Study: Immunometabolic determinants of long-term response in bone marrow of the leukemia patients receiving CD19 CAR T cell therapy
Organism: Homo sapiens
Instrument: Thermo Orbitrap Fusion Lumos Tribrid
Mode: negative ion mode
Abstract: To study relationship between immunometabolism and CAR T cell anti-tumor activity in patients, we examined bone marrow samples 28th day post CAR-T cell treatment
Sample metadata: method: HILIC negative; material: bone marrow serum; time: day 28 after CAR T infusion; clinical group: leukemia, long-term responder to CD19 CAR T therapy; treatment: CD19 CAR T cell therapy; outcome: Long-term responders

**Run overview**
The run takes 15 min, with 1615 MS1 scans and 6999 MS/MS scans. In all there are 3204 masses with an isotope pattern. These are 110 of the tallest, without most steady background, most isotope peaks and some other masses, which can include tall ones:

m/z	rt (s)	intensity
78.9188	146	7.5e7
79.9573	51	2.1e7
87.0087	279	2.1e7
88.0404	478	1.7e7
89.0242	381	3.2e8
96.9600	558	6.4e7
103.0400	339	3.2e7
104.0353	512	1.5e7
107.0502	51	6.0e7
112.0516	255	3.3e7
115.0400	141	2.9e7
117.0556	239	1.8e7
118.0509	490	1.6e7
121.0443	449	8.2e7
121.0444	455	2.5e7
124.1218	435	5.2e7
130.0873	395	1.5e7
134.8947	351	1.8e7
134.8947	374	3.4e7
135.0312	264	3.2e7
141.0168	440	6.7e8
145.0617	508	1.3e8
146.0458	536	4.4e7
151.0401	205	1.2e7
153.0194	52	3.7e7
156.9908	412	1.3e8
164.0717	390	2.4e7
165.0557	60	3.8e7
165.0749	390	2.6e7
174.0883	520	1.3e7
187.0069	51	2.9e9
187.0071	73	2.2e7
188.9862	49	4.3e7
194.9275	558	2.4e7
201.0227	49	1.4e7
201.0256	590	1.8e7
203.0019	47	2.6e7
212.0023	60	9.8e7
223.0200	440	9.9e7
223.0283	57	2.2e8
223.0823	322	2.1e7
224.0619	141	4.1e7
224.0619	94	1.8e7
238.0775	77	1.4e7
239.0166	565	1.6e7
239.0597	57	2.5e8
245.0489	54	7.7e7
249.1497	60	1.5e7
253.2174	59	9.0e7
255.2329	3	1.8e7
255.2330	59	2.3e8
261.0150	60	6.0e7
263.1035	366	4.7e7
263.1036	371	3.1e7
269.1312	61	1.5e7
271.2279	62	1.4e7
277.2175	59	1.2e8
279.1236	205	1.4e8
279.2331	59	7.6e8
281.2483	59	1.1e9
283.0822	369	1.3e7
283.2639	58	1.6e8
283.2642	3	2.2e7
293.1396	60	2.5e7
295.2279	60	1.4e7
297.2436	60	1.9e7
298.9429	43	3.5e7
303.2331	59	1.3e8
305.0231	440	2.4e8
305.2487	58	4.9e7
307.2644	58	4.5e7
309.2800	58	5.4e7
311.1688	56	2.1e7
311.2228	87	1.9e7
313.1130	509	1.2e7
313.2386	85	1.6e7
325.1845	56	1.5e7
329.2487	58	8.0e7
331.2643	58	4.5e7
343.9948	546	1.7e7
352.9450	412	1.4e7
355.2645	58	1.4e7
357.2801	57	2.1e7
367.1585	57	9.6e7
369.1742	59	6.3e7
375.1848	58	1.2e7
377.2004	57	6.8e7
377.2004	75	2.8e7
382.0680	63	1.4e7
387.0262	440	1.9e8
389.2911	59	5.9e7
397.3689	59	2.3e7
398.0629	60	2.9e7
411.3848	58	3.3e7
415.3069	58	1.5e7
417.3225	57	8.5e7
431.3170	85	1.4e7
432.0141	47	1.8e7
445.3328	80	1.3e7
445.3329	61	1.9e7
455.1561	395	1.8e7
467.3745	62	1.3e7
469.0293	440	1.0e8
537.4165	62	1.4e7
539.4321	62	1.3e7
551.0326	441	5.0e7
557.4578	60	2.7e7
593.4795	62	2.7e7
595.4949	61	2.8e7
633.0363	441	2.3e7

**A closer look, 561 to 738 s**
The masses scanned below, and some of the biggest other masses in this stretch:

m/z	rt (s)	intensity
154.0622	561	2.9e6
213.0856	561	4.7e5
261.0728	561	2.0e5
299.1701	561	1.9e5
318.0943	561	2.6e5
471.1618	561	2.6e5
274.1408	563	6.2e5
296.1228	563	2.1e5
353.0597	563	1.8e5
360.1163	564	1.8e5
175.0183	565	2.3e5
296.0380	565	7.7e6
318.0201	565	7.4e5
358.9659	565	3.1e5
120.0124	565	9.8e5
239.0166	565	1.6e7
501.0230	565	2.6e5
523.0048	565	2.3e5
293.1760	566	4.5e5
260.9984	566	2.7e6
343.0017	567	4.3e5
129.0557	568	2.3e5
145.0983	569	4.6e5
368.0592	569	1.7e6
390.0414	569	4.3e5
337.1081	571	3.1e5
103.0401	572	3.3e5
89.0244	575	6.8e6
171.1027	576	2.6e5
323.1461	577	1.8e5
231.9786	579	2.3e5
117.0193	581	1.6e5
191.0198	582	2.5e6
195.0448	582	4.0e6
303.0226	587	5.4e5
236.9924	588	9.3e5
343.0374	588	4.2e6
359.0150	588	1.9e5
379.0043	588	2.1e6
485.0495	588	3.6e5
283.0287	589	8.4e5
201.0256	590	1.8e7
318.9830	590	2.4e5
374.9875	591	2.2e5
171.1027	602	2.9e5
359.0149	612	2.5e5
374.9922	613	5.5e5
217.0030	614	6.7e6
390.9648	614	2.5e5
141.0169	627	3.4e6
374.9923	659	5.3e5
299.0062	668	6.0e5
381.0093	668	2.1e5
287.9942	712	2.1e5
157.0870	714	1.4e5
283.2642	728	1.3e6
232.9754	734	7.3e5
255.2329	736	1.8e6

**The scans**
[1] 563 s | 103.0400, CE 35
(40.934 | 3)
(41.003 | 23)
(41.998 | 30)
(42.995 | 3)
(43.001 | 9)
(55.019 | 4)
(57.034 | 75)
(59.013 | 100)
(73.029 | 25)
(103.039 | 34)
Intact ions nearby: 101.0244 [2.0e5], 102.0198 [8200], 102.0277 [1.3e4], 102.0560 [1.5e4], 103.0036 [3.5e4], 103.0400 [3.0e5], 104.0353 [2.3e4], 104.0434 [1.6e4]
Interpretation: The ion is C4H7O3-. Estimated probability 1.00.
Peak assignments: m/z 41.003 C2HO- loss of C2H6O2; m/z 57.034 C3H5O- loss of CH2O2; m/z 59.013 C2H3O2- loss of C2H4O; m/z 73.029 C3H5O2- loss of CH2O; m/z 103.039 C4H7O3- precursor

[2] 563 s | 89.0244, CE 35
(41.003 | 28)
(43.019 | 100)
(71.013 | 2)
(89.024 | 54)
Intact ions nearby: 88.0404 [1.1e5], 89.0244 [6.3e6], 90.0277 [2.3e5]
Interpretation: The ion is C3H5O3-. Possibly formed in the source. Estimated probability 1.00.
Peak assignments: m/z 41.003 C2HO- loss of CH4O2; m/z 43.019 C2H3O- loss of CH2O2; m/z 89.024 C3H5O3- precursor

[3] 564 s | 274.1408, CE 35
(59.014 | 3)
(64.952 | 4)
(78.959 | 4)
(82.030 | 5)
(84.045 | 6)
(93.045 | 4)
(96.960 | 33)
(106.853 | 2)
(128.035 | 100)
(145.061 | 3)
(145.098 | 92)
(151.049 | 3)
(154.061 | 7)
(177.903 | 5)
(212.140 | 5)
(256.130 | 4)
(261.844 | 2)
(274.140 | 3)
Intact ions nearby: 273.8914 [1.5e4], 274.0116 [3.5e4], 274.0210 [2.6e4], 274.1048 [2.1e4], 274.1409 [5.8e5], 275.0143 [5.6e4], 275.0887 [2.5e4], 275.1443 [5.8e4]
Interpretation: The ion is C11H20N3O5-. Estimated probability 1.00. Likely class: Carboxylic acids and derivatives.
Peak assignments: m/z 82.030 C4H4NO-; m/z 84.045 C4H6NO-; m/z 93.045 C5H5N2-; m/z 128.035 C5H6NO3-; m/z 145.098 C6H13N2O2-; m/z 154.061 C6H8N3O2-; m/z 212.140 C10H18N3O2- loss of CH2O3; m/z 274.140 C11H20N3O5- precursor

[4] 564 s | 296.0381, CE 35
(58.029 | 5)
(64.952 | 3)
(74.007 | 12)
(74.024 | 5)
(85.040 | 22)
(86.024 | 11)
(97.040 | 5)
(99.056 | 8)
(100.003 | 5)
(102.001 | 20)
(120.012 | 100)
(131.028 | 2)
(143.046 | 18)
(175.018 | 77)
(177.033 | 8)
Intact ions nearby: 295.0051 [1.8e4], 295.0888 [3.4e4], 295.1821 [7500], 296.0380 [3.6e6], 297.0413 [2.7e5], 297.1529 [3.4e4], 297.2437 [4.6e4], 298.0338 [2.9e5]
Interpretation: Formula C8H15N3O5S2, ion [M-H]-. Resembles Cystinylglycine (NC(CSSCC(N)C(=O)NCC(=O)O)C(=O)O) but not peak for peak; possibly an isomer.
Peak assignments: m/z 74.007 C2H4NS-; m/z 85.040 C3H5N2O-; m/z 86.024 C3H4NO2-; m/z 97.040 C4H5N2O-; m/z 100.003 C3H2NO3-; m/z 102.001 C3H4NOS-; m/z 120.012 C3H6NO2S-; m/z 143.046 C5H7N2O3-; m/z 175.018 C5H7N2O3S-; m/z 177.033 C5H9N2O3S-

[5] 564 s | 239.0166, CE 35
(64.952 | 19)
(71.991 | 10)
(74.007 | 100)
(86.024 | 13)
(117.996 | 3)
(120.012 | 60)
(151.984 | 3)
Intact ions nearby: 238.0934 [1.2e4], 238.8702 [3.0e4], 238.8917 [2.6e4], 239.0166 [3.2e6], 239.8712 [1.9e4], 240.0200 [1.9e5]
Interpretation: [M-H]-, C6H12N2O4S2, NC(CSSCC(N)C(=O)O)C(=O)O, Cystine [level 2]. Class: Organic acids and derivatives > Carboxylic acids and derivatives.
Peak assignments: m/z 64.952 HS2-; m/z 71.991 C2H2NS-; m/z 74.007 C2H4NS-; m/z 86.024 C3H4NO2-; m/z 117.996 C3H4NO2S-; m/z 120.012 C3H6NO2S-; m/z 151.984 C3H6NO2S2- loss of C3H5NO2

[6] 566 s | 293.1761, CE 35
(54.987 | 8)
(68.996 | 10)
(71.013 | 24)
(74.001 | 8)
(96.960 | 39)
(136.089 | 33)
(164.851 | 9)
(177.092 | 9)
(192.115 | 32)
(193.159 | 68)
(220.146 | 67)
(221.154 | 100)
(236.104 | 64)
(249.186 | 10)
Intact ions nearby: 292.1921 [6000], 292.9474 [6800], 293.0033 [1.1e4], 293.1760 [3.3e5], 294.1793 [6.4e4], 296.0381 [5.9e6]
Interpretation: The ion is C17H25O4-. Estimated probability 1.00. Likely class: Prenol lipids.
Peak assignments: m/z 71.013 C3H3O2-; m/z 136.089 C9H12O-•; m/z 177.092 C11H13O2-; m/z 192.115 C12H16O2-•; m/z 193.159 C13H21O-; m/z 220.146 C14H20O2-•; m/z 221.154 C14H21O2- loss of C3H4O2; m/z 236.104 C13H16O4-•

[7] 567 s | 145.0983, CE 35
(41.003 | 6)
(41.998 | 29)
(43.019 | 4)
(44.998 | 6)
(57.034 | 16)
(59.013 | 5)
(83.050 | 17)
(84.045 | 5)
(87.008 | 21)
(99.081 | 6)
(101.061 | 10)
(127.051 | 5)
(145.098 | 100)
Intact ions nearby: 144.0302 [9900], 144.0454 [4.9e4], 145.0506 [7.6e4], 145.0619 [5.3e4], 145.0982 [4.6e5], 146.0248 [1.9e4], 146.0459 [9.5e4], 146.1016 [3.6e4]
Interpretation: The ion is C6H13N2O2-. Estimated probability 0.98.
Peak assignments: m/z 41.003 C2HO-; m/z 41.998 CNO-; m/z 43.019 C2H3O-; m/z 44.998 CHO2-; m/z 57.034 C3H5O- loss of C3H8N2O; m/z 59.013 C2H3O2- loss of C4H10N2; m/z 83.050 C5H7O- loss of CH6N2O; m/z 84.045 C4H6NO- loss of C2H7NO; m/z 101.061 C5H9O2- loss of CH4N2; m/z 145.098 C6H13N2O2- precursor

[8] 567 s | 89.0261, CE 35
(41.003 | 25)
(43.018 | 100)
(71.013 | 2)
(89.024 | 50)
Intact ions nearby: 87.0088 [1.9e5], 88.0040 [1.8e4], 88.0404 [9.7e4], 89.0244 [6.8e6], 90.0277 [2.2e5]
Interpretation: The ion is C3H5O3-. Estimated probability 0.92.
Peak assignments: m/z 41.003 C2HO- loss of CH4O2; m/z 43.018 C2H3O- loss of CH2O2; m/z 89.024 C3H5O3- precursor

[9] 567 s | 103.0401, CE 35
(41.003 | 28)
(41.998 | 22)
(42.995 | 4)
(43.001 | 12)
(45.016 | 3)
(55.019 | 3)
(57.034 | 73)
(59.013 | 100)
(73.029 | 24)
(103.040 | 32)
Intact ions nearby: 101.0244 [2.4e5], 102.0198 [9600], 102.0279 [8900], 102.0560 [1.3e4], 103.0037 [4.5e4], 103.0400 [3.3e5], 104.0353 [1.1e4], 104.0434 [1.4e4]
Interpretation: The ion is C4H7O3-. Estimated probability 1.00.
Peak assignments: m/z 41.003 C2HO- loss of C2H6O2; m/z 57.034 C3H5O- loss of CH2O2; m/z 59.013 C2H3O2- loss of C2H4O; m/z 73.029 C3H5O2- loss of CH2O; m/z 103.040 C4H7O3- precursor

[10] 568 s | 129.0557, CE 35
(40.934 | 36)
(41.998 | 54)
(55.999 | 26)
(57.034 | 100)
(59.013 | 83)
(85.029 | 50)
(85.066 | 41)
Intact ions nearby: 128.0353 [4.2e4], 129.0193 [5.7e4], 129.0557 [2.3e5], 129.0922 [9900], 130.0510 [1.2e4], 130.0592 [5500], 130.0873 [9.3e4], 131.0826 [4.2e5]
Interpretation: The ion is C6H9O3-. Estimated probability 1.00.
Peak assignments: m/z 57.034 C3H5O- loss of C3H4O2; m/z 59.013 C2H3O2- loss of C4H6O; m/z 85.029 C4H5O2- loss of C2H4O; m/z 85.066 C5H9O- loss of CO2

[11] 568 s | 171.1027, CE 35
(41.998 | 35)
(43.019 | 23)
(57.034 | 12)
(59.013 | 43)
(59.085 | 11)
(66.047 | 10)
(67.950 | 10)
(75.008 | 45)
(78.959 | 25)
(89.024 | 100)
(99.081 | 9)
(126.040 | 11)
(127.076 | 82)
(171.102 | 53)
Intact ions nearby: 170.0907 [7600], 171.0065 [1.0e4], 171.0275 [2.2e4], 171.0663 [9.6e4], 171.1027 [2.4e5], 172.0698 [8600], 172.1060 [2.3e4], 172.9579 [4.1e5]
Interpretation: The ion is C9H15O3-. Estimated probability 1.00.
Peak assignments: m/z 43.019 C2H3O-; m/z 57.034 C3H5O-; m/z 59.013 C2H3O2-; m/z 59.085 C4H11-; m/z 75.008 C2H3O3- loss of C7H12; m/z 89.024 C3H5O3- loss of C6H10; m/z 99.081 C6H11O- loss of C3H4O2; m/z 127.076 C7H11O2- loss of C2H4O; m/z 171.102 C9H15O3- precursor

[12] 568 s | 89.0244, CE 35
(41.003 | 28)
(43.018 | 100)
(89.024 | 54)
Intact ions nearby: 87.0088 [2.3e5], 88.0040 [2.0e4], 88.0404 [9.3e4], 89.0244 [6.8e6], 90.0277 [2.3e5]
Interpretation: The ion is C3H5O3-. Possibly formed in the source. Estimated probability 1.00.
Peak assignments: m/z 41.003 C2HO- loss of CH4O2; m/z 43.018 C2H3O- loss of CH2O2; m/z 89.024 C3H5O3- precursor

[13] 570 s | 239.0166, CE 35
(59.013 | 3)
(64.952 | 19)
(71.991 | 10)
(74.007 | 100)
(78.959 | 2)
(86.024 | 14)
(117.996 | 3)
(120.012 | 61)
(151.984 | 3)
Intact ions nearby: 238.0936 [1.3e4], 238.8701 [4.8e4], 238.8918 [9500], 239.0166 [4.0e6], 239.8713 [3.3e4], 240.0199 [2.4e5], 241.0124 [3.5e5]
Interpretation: Cystine, C6H12N2O4S2, [M-H]-, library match (level 2). SMILES NC(CSSCC(N)C(=O)O)C(=O)O. Class: Organic acids and derivatives / Carboxylic acids and derivatives.
Peak assignments: m/z 64.952 HS2-; m/z 71.991 C2H2NS-; m/z 74.007 C2H4NS-; m/z 86.024 C3H4NO2-; m/z 117.996 C3H4NO2S-; m/z 120.012 C3H6NO2S-; m/z 151.984 C3H6NO2S2- loss of C3H5NO2

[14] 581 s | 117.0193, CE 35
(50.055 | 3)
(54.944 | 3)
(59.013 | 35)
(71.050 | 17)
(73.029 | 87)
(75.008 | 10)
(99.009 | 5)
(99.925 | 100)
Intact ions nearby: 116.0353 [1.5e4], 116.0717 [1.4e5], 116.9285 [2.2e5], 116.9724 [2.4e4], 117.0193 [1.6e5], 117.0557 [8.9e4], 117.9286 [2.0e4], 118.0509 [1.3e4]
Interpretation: The ion is C4H5O4-. Estimated probability 1.00. The spectrum may be mixed.
Peak assignments: m/z 59.013 C2H3O2- loss of C2H2O2; m/z 73.029 C3H5O2- loss of CO2; m/z 75.008 C2H3O3- loss of C2H2O; m/z 99.009 C4H3O3- loss of H2O

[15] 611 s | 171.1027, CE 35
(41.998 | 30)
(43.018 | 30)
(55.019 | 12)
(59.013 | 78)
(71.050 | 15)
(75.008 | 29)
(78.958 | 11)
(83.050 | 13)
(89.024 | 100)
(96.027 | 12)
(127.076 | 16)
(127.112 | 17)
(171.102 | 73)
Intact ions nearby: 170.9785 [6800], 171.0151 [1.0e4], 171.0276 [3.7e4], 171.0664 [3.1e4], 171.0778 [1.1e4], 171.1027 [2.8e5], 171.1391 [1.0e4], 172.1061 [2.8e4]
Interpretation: The ion is C9H15O3-. Estimated probability 1.00.
Peak assignments: m/z 43.018 C2H3O-; m/z 55.019 C3H3O-; m/z 59.013 C2H3O2-; m/z 71.050 C4H7O-; m/z 75.008 C2H3O3- loss of C7H12; m/z 83.050 C5H7O- loss of C4H8O2; m/z 89.024 C3H5O3- loss of C6H10; m/z 127.076 C7H11O2- loss of C2H4O; m/z 127.112 C8H15O- loss of CO2; m/z 171.102 C9H15O3- precursor

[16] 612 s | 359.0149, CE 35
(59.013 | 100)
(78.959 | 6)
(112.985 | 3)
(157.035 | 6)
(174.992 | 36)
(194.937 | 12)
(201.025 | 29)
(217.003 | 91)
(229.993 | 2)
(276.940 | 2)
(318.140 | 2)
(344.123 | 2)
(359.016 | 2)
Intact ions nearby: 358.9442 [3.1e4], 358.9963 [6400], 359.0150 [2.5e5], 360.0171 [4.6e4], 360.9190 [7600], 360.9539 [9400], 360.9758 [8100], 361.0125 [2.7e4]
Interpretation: Low-mass fragments fit 59.013 C2H3O2-.

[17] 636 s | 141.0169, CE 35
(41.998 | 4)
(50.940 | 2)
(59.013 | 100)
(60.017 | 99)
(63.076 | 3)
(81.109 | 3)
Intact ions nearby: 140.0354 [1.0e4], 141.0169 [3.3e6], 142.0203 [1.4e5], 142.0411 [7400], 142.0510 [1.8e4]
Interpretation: The ion is C4H6NaO4-. Another ion of the same compound would help confirm this. Estimated probability 0.90.
Peak assignments: m/z 59.013 C2H3O2- loss of C2H3NaO2

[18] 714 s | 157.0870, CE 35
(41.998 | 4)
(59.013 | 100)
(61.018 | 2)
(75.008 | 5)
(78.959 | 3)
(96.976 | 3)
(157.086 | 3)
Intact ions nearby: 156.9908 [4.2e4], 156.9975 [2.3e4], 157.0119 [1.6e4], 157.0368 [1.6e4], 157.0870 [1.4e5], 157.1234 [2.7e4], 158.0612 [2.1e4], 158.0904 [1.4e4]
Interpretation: C8H13O3-; most likely C8H14O3 as [M-H]-. No structure assigned. Estimated probability 0.97.
Peak assignments: m/z 59.013 C2H3O2- loss of C6H10O; m/z 75.008 C2H3O3- loss of C6H10; m/z 157.086 C8H13O3- precursor

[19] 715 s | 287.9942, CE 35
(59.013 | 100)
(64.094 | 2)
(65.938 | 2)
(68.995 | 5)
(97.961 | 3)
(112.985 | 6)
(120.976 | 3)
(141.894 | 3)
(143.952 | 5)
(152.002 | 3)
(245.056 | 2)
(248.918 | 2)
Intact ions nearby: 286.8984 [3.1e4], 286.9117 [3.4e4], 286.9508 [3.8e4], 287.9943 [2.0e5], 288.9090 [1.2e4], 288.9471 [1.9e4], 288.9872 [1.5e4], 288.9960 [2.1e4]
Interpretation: Low-mass fragments fit 59.013 C2H3O2-. Tentative formulas, best first: C8H8N3O5P2-, score 0.27.

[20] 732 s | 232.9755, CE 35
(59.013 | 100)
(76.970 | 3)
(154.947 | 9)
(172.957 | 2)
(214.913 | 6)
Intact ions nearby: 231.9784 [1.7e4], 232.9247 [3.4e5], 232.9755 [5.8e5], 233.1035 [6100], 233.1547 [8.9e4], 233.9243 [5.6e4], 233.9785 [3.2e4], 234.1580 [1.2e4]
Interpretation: Low-mass fragments fit 59.013 C2H3O2-. Tentative formulas, best first: C7H5O7S-, score 0.39.

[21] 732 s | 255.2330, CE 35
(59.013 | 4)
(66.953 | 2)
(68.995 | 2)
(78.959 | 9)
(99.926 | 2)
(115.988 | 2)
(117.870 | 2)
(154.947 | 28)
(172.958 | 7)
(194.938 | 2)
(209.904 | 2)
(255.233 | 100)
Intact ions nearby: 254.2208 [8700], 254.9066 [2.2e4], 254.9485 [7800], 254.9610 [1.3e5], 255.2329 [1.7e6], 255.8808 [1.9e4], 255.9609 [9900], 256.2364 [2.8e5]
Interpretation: The ion is C16H31O2-.

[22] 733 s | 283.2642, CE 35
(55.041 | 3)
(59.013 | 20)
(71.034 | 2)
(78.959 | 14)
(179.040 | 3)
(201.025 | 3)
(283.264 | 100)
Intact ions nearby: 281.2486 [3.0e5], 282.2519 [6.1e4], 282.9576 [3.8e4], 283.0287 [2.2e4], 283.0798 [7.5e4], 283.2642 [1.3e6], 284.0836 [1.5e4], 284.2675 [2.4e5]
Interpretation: C18H35O2-; most likely C18H36O2 as [M-H]-. No structure assigned.

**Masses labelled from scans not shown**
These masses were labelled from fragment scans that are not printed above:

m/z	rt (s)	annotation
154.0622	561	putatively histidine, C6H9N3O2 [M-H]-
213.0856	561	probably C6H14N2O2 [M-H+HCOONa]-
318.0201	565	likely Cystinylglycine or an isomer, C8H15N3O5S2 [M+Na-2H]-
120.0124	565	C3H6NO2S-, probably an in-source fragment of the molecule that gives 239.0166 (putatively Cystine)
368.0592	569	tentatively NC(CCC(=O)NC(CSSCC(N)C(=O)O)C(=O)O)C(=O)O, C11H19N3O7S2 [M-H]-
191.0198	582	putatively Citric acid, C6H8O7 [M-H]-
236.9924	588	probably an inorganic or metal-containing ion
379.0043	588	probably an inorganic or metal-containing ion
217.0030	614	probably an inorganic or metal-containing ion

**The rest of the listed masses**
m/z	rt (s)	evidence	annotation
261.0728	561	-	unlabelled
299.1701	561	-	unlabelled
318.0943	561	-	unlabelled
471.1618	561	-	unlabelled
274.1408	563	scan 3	C11H20N3O5-
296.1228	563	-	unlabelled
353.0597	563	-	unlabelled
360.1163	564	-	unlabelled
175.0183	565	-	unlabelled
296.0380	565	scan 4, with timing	probably [M-H]- of the molecule that gives 318.0201 (likely Cystinylglycine or an isomer)
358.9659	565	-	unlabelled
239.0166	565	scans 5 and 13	putatively Cystine, C6H12N2O4S2 [M-H]-
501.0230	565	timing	probably [2M+Na-2H]- of the molecule that gives 239.0166 (putatively Cystine)
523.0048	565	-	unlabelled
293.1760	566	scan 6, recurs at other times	C17H25O4- (perhaps background, or a peak's tail)
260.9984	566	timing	probably [M+Na-2H]- of the molecule that gives 239.0166 (putatively Cystine)
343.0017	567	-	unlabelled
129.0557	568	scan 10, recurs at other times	C6H9O3- (perhaps background, or a peak's tail)
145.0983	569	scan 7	C6H13N2O2-
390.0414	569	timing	probably [M+Na-2H]- of the molecule that gives 368.0592 (tentatively NC(CCC(=O)NC(CSSCC(N)C(=O)O)C(=O)O)C(=O)O)
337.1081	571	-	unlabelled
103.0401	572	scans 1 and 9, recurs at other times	C4H7O3- (perhaps background, or a peak's tail)
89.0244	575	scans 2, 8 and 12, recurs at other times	C3H5O3- (perhaps background, or a peak's tail)
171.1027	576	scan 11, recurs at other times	C9H15O3- (perhaps background, or a peak's tail)
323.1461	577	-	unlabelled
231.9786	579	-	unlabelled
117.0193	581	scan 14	C4H5O4- (the spectrum may be mixed)
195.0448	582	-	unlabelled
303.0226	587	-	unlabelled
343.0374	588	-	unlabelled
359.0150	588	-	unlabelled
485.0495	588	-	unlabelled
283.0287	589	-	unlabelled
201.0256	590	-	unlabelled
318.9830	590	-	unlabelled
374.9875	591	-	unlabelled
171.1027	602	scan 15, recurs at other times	C9H15O3- (perhaps background, or a peak's tail)
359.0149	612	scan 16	unlabelled
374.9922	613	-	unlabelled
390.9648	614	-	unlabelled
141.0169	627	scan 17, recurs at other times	probably C4H6NaO4- (perhaps background, or a peak's tail)
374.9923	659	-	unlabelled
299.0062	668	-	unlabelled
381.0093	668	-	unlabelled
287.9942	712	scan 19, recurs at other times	unlabelled (perhaps background, or a peak's tail)
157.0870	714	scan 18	probably C8H14O3 [M-H]-
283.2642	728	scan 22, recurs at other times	probably C18H36O2 [M-H]- (perhaps background, or a peak's tail)
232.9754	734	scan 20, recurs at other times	unlabelled (perhaps background, or a peak's tail)
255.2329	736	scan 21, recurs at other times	probably C16H31O2- (perhaps background, or a peak's tail)

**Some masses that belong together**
- At 565 s, 2 masses probably come from one molecule, likely Cystinylglycine or an isomer (C8H15N3O5S2): 318.0201 [M+Na-2H]- and 296.0380 [M-H]-.
- At 565 s, 4 masses probably come from one molecule, putatively Cystine (C6H12N2O4S2): 239.0166 [M-H]-, 260.9984 [M+Na-2H]-, 501.0230 [2M+Na-2H]- and 120.0124 fragment.
- At 569 s, 2 masses probably come from one molecule, tentatively NC(CCC(=O)NC(CSSCC(N)C(=O)O)C(=O)O)C(=O)O (C11H19N3O7S2): 368.0592 [M-H]- and 390.0414 [M+Na-2H]-.